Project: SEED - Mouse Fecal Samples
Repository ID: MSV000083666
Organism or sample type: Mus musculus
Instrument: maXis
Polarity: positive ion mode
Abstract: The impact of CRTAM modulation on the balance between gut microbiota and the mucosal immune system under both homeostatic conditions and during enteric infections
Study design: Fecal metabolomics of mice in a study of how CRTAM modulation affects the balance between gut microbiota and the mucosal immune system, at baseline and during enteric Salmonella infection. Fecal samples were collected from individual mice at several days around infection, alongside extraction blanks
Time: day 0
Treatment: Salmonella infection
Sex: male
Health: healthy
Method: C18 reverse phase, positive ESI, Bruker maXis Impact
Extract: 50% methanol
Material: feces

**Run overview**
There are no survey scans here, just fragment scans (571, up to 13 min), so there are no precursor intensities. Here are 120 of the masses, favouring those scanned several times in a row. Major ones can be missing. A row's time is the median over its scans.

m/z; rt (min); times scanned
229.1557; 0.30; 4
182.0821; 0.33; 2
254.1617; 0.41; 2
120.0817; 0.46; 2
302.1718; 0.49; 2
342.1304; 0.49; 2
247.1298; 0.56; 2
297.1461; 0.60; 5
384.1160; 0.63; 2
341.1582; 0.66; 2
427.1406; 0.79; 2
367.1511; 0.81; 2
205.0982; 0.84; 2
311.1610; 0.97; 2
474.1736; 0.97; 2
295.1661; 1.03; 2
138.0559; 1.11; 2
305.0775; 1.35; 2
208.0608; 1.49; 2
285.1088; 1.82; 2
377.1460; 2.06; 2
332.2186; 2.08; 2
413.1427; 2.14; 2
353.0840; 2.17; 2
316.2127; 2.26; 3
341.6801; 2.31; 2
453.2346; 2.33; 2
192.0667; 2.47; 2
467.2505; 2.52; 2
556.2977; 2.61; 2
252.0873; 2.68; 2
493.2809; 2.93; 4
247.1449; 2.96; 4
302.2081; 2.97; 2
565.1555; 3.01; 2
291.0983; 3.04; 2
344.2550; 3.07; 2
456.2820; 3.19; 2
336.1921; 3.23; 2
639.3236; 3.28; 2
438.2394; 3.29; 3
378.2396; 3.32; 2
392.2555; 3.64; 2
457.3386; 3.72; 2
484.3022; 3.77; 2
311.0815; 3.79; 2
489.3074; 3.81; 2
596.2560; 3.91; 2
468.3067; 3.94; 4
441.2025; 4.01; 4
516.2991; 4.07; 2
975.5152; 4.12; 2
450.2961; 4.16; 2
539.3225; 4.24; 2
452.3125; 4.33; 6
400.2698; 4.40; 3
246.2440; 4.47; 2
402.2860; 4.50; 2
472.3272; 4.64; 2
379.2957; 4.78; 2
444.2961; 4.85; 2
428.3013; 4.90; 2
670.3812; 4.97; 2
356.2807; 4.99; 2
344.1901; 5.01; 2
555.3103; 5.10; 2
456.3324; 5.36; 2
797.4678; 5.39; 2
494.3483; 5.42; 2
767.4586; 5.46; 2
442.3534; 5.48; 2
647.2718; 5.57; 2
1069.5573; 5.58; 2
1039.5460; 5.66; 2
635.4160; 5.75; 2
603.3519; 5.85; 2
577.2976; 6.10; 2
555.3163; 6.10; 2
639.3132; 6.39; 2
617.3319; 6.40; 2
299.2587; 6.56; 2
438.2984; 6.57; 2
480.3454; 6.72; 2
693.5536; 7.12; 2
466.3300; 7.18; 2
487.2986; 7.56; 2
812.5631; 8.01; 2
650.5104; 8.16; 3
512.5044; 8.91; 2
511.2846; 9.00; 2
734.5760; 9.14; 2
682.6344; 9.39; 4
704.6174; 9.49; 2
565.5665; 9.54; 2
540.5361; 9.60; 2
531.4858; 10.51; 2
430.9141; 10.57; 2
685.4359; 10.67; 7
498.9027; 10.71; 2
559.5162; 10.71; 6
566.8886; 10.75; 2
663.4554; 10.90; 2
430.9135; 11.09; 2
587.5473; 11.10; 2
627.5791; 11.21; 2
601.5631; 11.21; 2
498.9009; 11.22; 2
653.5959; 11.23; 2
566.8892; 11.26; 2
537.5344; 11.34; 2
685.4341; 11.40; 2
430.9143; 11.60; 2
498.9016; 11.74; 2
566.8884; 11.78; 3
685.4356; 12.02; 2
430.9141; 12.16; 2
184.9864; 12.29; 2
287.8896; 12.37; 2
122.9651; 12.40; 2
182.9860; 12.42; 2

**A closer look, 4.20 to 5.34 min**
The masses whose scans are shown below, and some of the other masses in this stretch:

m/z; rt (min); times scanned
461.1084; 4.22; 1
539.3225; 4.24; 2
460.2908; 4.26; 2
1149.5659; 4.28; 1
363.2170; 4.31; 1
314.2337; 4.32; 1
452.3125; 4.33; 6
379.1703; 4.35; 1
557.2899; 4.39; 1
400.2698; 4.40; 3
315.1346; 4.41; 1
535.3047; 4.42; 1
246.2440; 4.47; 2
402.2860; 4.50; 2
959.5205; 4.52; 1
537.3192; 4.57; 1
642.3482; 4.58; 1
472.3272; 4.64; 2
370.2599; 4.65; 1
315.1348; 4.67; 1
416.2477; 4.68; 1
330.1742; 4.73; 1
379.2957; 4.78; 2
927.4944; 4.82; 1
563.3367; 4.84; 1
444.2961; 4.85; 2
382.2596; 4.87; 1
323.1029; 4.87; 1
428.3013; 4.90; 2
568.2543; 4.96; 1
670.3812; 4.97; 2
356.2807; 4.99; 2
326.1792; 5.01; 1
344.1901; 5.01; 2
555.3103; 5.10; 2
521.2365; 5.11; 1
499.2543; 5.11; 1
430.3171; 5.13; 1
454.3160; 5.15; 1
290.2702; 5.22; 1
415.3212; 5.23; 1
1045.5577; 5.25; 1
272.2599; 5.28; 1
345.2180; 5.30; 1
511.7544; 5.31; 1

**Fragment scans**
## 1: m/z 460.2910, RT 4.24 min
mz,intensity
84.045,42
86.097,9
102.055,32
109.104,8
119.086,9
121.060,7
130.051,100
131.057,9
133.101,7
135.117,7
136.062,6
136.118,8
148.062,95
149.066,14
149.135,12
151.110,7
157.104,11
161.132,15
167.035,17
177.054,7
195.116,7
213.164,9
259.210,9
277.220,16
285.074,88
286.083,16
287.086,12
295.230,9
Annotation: Likely formula C23H41NO8 ([M+H]+, ion C23H42NO8+). Confidence 0.87.
Peaks:
  84.045 C4H6NO+
  86.097 C5H12N+
  102.055 C4H8NO2+
  119.086 C9H11+
  130.051 C5H8NO3+
  135.117 C10H15+
  148.062 C5H10NO4+
  167.035 C8H7O4+
  177.054 C10H9O3+
  213.164 C16H21+
  295.230 C18H31O3+
Chance of each structure for C23H41NO8 [M+H]+:
  O=C(O)CCCCCCCC(O)CCCCCCCCC(=O)NC(CCC(=O)O)C(=O)O (in silico) (0.13)
  none of these (0.87)

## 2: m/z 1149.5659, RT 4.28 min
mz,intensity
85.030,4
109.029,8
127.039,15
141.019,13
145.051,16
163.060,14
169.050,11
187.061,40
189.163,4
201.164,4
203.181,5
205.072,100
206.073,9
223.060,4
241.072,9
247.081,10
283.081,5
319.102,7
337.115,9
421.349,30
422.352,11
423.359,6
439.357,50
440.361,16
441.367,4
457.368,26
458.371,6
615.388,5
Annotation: Tentatively CC(=O)OC1C(OC2OC(C)C(O)C(O)C2O)C(C)(C)CC2C3=CCC4C5(C)CCC(OC6OC(C(=O)O)C(O)C(OC7OC(CO)C(O)C7O)C6OC6OC(CO)C(O)C(O)C6O)C(C)(C)C5CCC4(C)C3(C)CC(O)C21CO or a related isomer (C55H88O25, [M+H]+). Confidence 0.51.
Peaks:
  109.029 C6H5O2+
  127.039 C6H7O3+
  141.019 C6H5O4+
  163.060 C6H11O5+
  169.050 C8H9O4+
  187.061 C8H11O5+
  201.164 C15H21+
  203.181 C15H23+
  205.072 C8H13O6+
  223.060 C11H11O5+
  241.072 C11H13O6+
  247.081 C10H15O7+
  283.081 C13H15O7+
  319.102 C13H19O9+
  337.115 C13H21O10+
  421.349 C30H45O+
  439.357 C30H47O2+
  457.368 C30H49O3+

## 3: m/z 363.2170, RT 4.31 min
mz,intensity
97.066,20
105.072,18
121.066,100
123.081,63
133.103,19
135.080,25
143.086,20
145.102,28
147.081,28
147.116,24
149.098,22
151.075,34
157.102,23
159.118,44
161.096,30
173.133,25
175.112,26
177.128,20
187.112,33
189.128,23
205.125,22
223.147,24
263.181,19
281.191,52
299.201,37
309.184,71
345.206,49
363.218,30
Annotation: Likely formula C21H30O5 ([M+H]+, ion C21H31O5+). Confidence 0.96. Class: Steroids and steroid derivatives.
Peaks:
  121.066 C8H9O+
  123.081 C8H11O+
  133.103 C10H13+
  135.080 C9H11O+
  143.086 C11H11+
  145.102 C11H13+
  147.081 C10H11O+
  151.075 C9H11O2+
  157.102 C12H13+
  159.118 C12H15+
  161.096 C11H13O+
  173.133 C13H17+
  175.112 C12H15O+
  177.128 C12H17O+
  187.112 C13H15O+
  189.128 C13H17O+
  263.181 C20H23+
  281.191 C20H25O+
  299.201 C20H27O2+
  345.206 C21H29O4+
  363.218 C21H31O5+ (precursor)
Chance of each structure for C21H30O5 [M+H]+:
  Hydrocortisone, CC12CCC(=O)C=C1CCC1C2C(O)CC2(C)C1CCC2(O)C(=O)CO (0.13)
  6-Hydroxycorticosterone, CC12CCC(=O)C=C1C(O)CC1C2C(O)CC2(C)C(C(=O)CO)CCC12 (0.07)
  CC12CCC(=O)C=C1CCC1C2C(O)CC2(C=O)C(C(O)CO)CCC12 (0.06)
  CC12CCC(=O)C=C1CCC1C2C(O)CC2(C)C(C(=O)C(O)O)CCC12 (0.05)
  none of these (0.69)

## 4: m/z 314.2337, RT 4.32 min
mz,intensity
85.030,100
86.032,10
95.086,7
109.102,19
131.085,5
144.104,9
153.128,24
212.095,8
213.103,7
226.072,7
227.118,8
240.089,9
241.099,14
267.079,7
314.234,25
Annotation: Composition C17H32NO4+; not identified further. Confidence 0.97. Class: Fatty Acyls.
Peaks:
  85.030 C4H5O2+
  95.086 C7H11+
  109.102 C8H13+
  153.128 C10H17O+
  314.234 C17H32NO4+ (precursor)

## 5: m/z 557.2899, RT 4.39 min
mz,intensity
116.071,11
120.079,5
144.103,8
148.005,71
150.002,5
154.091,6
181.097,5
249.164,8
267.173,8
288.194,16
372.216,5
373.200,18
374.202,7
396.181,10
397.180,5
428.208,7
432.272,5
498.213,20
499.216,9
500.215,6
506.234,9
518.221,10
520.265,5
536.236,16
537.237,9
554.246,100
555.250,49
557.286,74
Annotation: Ion formula probably C25H46N2NaO8S+. Another ion of the same compound would help confirm this.

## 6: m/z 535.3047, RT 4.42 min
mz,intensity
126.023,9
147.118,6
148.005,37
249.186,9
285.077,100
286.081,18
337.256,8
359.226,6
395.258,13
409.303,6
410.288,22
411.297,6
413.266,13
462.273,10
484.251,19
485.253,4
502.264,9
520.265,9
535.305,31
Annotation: Ion formula probably C25H47N2O8S+. A better scan would help confirm this. Confidence 0.72.
Peaks:
  126.023 C2H8NO3S+
  147.118 C11H15+
  249.186 C16H25O2+
  359.226 C19H35O4S+
  413.266 C21H37N2O6+
  484.251 C25H40O7S+•
Chance of each structure for C25H46N2O8S [M+H]+:
  C[N+](C)(C)CC(CC(=O)[O-])OC(=O)CCCCCCCC=CCCCCCC(=O)NCCS(=O)(=O)O (in silico) (0.13)
  none of these (0.87)

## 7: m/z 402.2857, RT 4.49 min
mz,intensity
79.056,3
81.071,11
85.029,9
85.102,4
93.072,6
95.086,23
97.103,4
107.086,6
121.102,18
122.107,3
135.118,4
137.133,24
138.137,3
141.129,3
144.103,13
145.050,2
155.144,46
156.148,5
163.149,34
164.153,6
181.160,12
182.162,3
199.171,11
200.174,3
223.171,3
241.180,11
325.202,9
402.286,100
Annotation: Likely formula C21H39NO6 ([M+H]+, ion C21H40NO6+). Confidence 0.90.
Peaks:
  81.071 C6H9+
  85.029 C4H5O2+
  85.102 C6H13+
  95.086 C7H11+
  97.103 C7H13+
  107.086 C8H11+
  121.102 C9H13+
  135.118 C10H15+
  137.133 C10H17+
  141.129 C9H17O+
  144.103 C7H14NO2+
  145.050 C6H9O4+
  155.144 C10H19O+
  163.149 C12H19+
  181.160 C12H21O+
  199.171 C12H23O2+
  223.171 C14H23O2+
  241.180 C14H25O3+
  325.202 C18H29O5+
  402.286 C21H40NO6+ (precursor)

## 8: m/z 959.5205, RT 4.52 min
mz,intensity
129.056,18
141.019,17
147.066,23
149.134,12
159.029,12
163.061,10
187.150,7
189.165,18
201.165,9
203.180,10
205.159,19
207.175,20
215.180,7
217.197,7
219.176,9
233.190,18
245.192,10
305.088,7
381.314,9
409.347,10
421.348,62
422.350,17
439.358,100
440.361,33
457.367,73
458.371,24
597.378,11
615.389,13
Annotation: Tentatively CC1OC(OC2C(OC3C(OC4CCC5(C)C(CCC6(C)C5CC=C5C7CC(C)(CO)CC(O)C7(C)CCC56C)C4(C)CO)OC(C(=O)O)C(O)C3O)OC(CO)C(O)C2O)C(O)C(O)C1O or a related isomer (C48H78O19, [M+H]+). Confidence 0.53.
Peaks:
  129.056 C6H9O3+
  141.019 C6H5O4+
  147.066 C6H11O4+
  149.134 C11H17+
  163.061 C6H11O5+
  187.150 C14H19+
  189.165 C14H21+
  201.165 C15H21+
  203.180 C15H23+
  205.159 C14H21O+
  207.175 C14H23O+
  215.180 C16H23+
  217.197 C16H25+
  219.176 C15H23O+
  233.190 C16H25O+
  245.192 C17H25O+
  305.088 C12H17O9+
  409.347 C29H45O+
  421.348 C30H45O+
  439.358 C30H47O2+
  457.367 C30H49O3+
  597.378 C36H53O7+
  615.389 C36H55O8+
Chance of each structure for C48H78O19 [M+H]+:
  CC1OC(OC2C(OC3C(OC4CCC5(C)C(CCC6(C)C5CC=C5C7CC(C)(CO)CC(O)C7(C)CCC56C)C4(C)CO)OC(C(=O)O)C(O)C3O)OC(CO)C(O)C2O)C(O)C(O)C1O (0.26)
  soyasaponin A3, CC1OC(OC2C(OC3C(OC4CCC5(C)C(CCC6(C)C5CC=C5C7CC(C)(C)C(O)C(O)C7(C)CCC56C)C4(C)CO)OC(C(=O)O)C(O)C3O)OC(CO)C(O)C2O)C(O)C(O)C1O (0.11)
  CC1OC(OC2C(OC3C(OC4CCC5(C)C(CCC6(C)C5CC=C5C7CC(C)(CO)C(C)C(O)C7(C)CCC56C)C4CO)OC(C(=O)O)C(O)C3O)OC(CO)C(O)C2O)C(O)C(O)C1O (0.05)
  none of these (0.58)

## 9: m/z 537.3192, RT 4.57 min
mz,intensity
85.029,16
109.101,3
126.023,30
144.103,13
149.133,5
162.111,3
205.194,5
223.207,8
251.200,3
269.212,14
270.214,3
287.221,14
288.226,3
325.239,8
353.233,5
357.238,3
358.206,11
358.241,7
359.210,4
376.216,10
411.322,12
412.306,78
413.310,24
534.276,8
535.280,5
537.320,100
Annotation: Likely formula C25H48N2O8S ([M+H]+, ion C25H49N2O8S+). Confidence 0.93.
Peaks:
  85.029 C4H5O2+
  109.101 C8H13+
  126.023 C2H8NO3S+
  144.103 C7H14NO2+
  149.133 C11H17+
  223.207 C15H27O+
  251.200 C16H27O2+
  269.212 C16H29O3+
  325.239 C19H33O4+
  353.233 C20H33O5+
  357.238 C22H33N2S+
  358.206 C18H32NO4S+
  376.216 C18H34NO5S+
  411.322 C23H43N2O4+
  412.306 C23H42NO5+
  537.320 C25H49N2O8S+ (precursor)
Chance of each structure for C25H48N2O8S [M+H]+:
  C[N+](C)(C)CC(CC(=O)[O-])OC(=O)CCCCCCCCCCCCCCC(=O)NCCS(=O)(=O)O (in silico) (0.22)
  none of these (0.78)

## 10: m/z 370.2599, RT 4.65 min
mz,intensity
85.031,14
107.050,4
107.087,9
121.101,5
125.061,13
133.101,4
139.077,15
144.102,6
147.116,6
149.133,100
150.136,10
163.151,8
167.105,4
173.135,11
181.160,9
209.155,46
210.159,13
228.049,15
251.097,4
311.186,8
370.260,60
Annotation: Composition C20H36NO5+; not identified further. Confidence 0.96.
Peaks:
  107.050 C7H7O+
  121.101 C9H13+
  125.061 C7H9O2+
  133.101 C10H13+
  139.077 C8H11O2+
  149.133 C11H17+
  181.160 C12H21O+
  209.155 C13H21O2+
  311.186 C17H27O5+
  370.260 C20H36NO5+ (precursor)

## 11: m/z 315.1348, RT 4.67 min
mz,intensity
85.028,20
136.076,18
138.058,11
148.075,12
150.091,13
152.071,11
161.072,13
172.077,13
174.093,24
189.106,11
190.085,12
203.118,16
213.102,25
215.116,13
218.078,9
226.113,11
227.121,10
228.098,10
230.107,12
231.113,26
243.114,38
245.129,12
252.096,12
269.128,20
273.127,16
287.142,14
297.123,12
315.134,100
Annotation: Likely formula C17H18N2O4 ([M+H]+, ion C17H19N2O4+). Confidence 0.81.
Peaks:
  85.028 C4H5O2+
  136.076 C8H10NO+
  150.091 C9H12NO+
  152.071 C8H10NO2+
  161.072 C9H9N2O+
  172.077 C11H10NO+
  174.093 C11H12NO+
  203.118 C12H15N2O+
  213.102 C13H13N2O+
  230.107 C13H14N2O2+•
  231.113 C13H15N2O2+
  243.114 C14H15N2O2+
  245.129 C14H17N2O2+
  287.142 C16H19N2O3+
  297.123 C17H17N2O3+
  315.134 C17H19N2O4+ (precursor)

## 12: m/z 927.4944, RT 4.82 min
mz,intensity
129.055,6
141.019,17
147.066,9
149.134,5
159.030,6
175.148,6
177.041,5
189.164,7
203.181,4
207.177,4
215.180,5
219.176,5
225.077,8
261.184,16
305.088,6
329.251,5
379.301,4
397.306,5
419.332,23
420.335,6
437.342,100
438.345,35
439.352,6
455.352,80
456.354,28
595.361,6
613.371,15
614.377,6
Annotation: Likely formula C47H74O18 ([M+H]+, ion C47H75O18+). Confidence 0.94.
Peaks:
  129.055 C6H9O3+
  141.019 C6H5O4+
  147.066 C6H11O4+
  159.030 C6H7O5+
  175.148 C13H19+
  177.041 C6H9O6+
  189.164 C14H21+
  203.181 C15H23+
  207.177 C14H23O+
  215.180 C16H23+
  219.176 C15H23O+
  225.077 C11H13O5+
  305.088 C12H17O9+
  329.251 C22H33O2+
  379.301 C27H39O+
  419.332 C30H43O+
  437.342 C30H45O2+
  455.352 C30H47O3+

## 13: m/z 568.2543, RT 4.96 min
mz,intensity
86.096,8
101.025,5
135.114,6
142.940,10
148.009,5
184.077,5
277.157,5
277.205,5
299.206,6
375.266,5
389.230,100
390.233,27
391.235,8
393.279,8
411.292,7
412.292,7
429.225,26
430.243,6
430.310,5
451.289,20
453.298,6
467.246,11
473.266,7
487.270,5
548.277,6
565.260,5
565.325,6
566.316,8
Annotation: Ion formula probably C26H43NNaO9S+. Another ion of the same compound would help confirm this. Confidence 0.54.
Peaks:
  86.096 C5H12N+
  299.206 C17H31O2S+
  393.279 C25H38NaO2+
  412.292 C23H42NO3S+
  429.225 C23H34NaO6+
  487.270 C26H40NaO7+

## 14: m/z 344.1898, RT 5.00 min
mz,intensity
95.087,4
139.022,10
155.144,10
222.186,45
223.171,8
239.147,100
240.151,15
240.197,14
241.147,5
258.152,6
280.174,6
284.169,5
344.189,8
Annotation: Ion formula probably C17H30NO4S+. Confidence 0.57.
Peaks:
  139.022 C7H7OS+
  155.144 C10H19O+
  222.186 C14H24NO+
  223.171 C14H23O2+
  239.147 C14H23OS+
  240.197 C14H26NO2+
  258.152 C13H24NO2S+
  280.174 C16H26NOS+
  284.169 C15H26NO2S+
  344.189 C17H30NO4S+ (precursor)

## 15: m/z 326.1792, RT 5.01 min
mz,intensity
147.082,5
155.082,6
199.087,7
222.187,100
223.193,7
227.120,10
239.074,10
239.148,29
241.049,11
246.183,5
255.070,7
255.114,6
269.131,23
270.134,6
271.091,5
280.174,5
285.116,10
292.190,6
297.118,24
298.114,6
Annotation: Ranked ion formulas (unconfirmed): C17H28NO3S+, score 0.43.

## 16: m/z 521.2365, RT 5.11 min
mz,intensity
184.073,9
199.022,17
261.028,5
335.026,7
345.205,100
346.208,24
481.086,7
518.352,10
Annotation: Likely formula C25H38O10 ([M+Na]+, ion C25H38NaO10+). Confidence 0.92.
Peaks:
  199.022 C6H8NaO6+
  345.205 C19H30NaO4+

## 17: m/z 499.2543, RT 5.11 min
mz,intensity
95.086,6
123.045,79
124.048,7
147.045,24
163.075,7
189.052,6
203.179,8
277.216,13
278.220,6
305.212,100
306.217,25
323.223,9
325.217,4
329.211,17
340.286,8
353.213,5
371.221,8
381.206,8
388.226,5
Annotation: Elutes with scan 16, and together they fit one molecule, C25H38O10, as [M+Na]+ there and [M+H]+ here. The ion is then C25H39O10+.
Peaks:
  95.086 C7H11+
  123.045 C7H7O2+
  147.045 C9H7O2+
  203.179 C15H23+
  277.216 C18H29O2+
  305.212 C19H29O3+
  323.223 C19H31O4+
  325.217 C22H29O2+
  329.211 C21H29O3+
  353.213 C23H29O3+
  381.206 C24H29O4+

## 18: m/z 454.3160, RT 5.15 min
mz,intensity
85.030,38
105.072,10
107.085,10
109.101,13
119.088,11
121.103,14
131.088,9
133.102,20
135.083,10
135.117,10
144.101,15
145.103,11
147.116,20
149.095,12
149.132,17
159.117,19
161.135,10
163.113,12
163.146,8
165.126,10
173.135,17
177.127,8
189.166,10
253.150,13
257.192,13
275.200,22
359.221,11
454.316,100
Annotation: Low-mass fragments fit 159.117 C12H15+, 149.132 C11H17+, 135.117 C10H15+, 133.102 C10H13+, 121.103 C9H13+, 109.101 C8H13+.

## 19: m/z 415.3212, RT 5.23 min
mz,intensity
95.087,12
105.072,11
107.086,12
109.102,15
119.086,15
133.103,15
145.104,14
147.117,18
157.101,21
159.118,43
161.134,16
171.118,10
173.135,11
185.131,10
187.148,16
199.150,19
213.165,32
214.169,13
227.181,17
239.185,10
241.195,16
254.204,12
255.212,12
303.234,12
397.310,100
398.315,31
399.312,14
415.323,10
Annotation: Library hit: trihydroxycholestanoic acid; C27H46O5; [M+H-2H2O]+; C12(C)C(O)CC3C(C(O)CC4CC(O)CCC43C)C1CCC2C(C)CCCC(C)C(=O)O.
Peaks:
  95.087 C7H11+
  107.086 C8H11+
  109.102 C8H13+
  119.086 C9H11+
  133.103 C10H13+
  147.117 C11H15+
  157.101 C12H13+
  159.118 C12H15+
  171.118 C13H15+
  199.150 C15H19+
  213.165 C16H21+
  227.181 C17H23+
  241.195 C18H25+
  254.204 C19H26+•
  255.212 C19H27+
  303.234 C20H31O2+
  397.310 C27H41O2+
  415.323 C27H43O3+ (precursor)

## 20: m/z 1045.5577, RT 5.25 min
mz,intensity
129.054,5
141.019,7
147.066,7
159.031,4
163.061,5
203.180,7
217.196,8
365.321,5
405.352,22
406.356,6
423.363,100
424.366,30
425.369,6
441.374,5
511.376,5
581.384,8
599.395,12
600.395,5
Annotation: Likely formula C52H84O21 ([M+H]+, ion C52H85O21+). Confidence 0.95.
Peaks:
  129.054 C6H9O3+
  141.019 C6H5O4+
  147.066 C6H11O4+
  163.061 C6H11O5+
  203.180 C15H23+
  217.196 C16H25+
  365.321 C27H41+
  405.352 C30H45+
  423.363 C30H47O+
  441.374 C30H49O2+
  581.384 C36H53O6+
  599.395 C36H55O7+
Chance of each structure for C52H84O21 [M+H]+:
  CC1OC(OC2C(OC3C(OC4CCC5(C)C(CCC6(C)C5CC=C5C7CC(C)(C)CC(OC8OCC(O)C(O)C8O)C7(C)CCC56C)C4(C)CO)OC(C(=O)O)C(O)C3O)OCC(O)C2O)C(O)C(O)C1O (0.18)
  none of these (0.82)

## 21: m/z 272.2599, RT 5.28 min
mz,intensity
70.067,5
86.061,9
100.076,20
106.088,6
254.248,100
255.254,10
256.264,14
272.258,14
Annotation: Likely formula C16H33NO2 ([M+H]+, ion C16H34NO2+). Confidence 0.80.
Peaks:
  86.061 C4H8NO+
  100.076 C5H10NO+
  106.088 C4H12NO2+
  254.248 C16H32NO+
  272.258 C16H34NO2+ (precursor)
Chance of each structure for C16H33NO2 [M+H]+:
  CCCCCCCCCCCCN1CCOC(O)C1 (in silico) (0.11)
  none of these (0.89)

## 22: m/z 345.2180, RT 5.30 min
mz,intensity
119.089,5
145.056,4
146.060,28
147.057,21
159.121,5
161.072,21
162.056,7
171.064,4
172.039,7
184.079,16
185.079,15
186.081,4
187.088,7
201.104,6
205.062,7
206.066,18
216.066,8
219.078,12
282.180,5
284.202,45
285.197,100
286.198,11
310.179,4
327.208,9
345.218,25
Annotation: Likely formula C20H28N2O3 ([M+H]+, ion C20H29N2O3+). Confidence 0.84.
Peaks:
  146.060 C9H8NO+
  147.057 C8H7N2O+
  161.072 C9H9N2O+
  162.056 C9H8NO2+
  187.088 C11H11N2O+
  201.104 C12H13N2O+
  205.062 C10H9N2O3+
  216.066 C12H10NO3+
  219.078 C11H11N2O3+
  284.202 C19H26NO+
  285.197 C18H25N2O+
  327.208 C20H27N2O2+
  345.218 C20H29N2O3+ (precursor)

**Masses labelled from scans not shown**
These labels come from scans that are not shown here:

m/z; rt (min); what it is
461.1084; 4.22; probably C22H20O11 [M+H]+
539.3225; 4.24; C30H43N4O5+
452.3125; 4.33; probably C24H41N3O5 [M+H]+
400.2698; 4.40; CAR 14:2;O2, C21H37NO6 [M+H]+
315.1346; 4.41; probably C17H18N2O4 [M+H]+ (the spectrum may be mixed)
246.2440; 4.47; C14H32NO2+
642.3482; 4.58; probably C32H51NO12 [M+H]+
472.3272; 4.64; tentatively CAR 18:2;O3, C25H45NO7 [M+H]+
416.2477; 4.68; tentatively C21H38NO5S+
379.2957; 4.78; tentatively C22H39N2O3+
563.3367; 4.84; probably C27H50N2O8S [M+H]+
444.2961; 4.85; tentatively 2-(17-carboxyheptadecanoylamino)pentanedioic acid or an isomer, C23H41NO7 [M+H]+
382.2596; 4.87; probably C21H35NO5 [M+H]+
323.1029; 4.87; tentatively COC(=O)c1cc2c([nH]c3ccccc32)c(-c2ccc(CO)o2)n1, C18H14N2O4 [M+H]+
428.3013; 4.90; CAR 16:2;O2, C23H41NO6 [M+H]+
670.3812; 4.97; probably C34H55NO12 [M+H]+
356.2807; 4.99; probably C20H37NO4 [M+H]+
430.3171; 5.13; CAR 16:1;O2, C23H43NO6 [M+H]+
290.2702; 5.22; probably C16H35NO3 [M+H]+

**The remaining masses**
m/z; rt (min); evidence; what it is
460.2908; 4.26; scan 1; probably C23H41NO8 [M+H]+
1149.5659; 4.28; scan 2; tentatively CC(=O)OC1C(OC2OC(C)C(O)C(O)C2O)C(C)(C)CC2C3=CCC4C5(C)CCC(OC6OC(C(=O)O)C(O)C(OC7OC(CO)C(O)C7O)C6OC6OC(CO)C(O)C(O)C6O)C(C)(C)C5CCC4(C)C3(C)CC(O)C21CO or an isomer, C55H88O25 [M+H]+
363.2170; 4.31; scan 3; probably C21H30O5 [M+H]+
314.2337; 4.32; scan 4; C17H32NO4+
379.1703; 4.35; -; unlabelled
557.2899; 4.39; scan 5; tentatively C25H46N2NaO8S+
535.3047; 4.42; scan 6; tentatively C25H47N2O8S+
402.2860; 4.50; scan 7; probably C21H39NO6 [M+H]+
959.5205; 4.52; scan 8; tentatively CC1OC(OC2C(OC3C(OC4CCC5(C)C(CCC6(C)C5CC=C5C7CC(C)(CO)CC(O)C7(C)CCC56C)C4(C)CO)OC(C(=O)O)C(O)C3O)OC(CO)C(O)C2O)C(O)C(O)C1O or an isomer, C48H78O19 [M+H]+
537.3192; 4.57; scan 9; probably C25H48N2O8S [M+H]+
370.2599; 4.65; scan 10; C20H36NO5+
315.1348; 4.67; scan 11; probably C17H18N2O4 [M+H]+
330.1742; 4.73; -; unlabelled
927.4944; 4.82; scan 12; probably C47H74O18 [M+H]+
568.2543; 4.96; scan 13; tentatively C26H43NNaO9S+
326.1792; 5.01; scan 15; unlabelled
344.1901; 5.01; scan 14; tentatively C17H30NO4S+
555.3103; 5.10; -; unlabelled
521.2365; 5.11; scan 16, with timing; probably [M+Na]+ of the molecule that gives 499.2543 (C25H38O10)
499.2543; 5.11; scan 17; probably C25H38O10 [M+H]+
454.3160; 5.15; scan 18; unlabelled
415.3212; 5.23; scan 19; putatively trihydroxycholestanoic acid, C27H46O5 [M+H-2H2O]+
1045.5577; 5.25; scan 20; probably C52H84O21 [M+H]+
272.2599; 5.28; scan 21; probably C16H33NO2 [M+H]+
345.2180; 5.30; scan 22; probably C20H28N2O3 [M+H]+
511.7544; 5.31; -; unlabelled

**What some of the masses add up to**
- At 5.11 min, 2 masses probably come from one molecule, C25H38O10: 499.2543 [M+H]+ and 521.2365 [M+Na]+.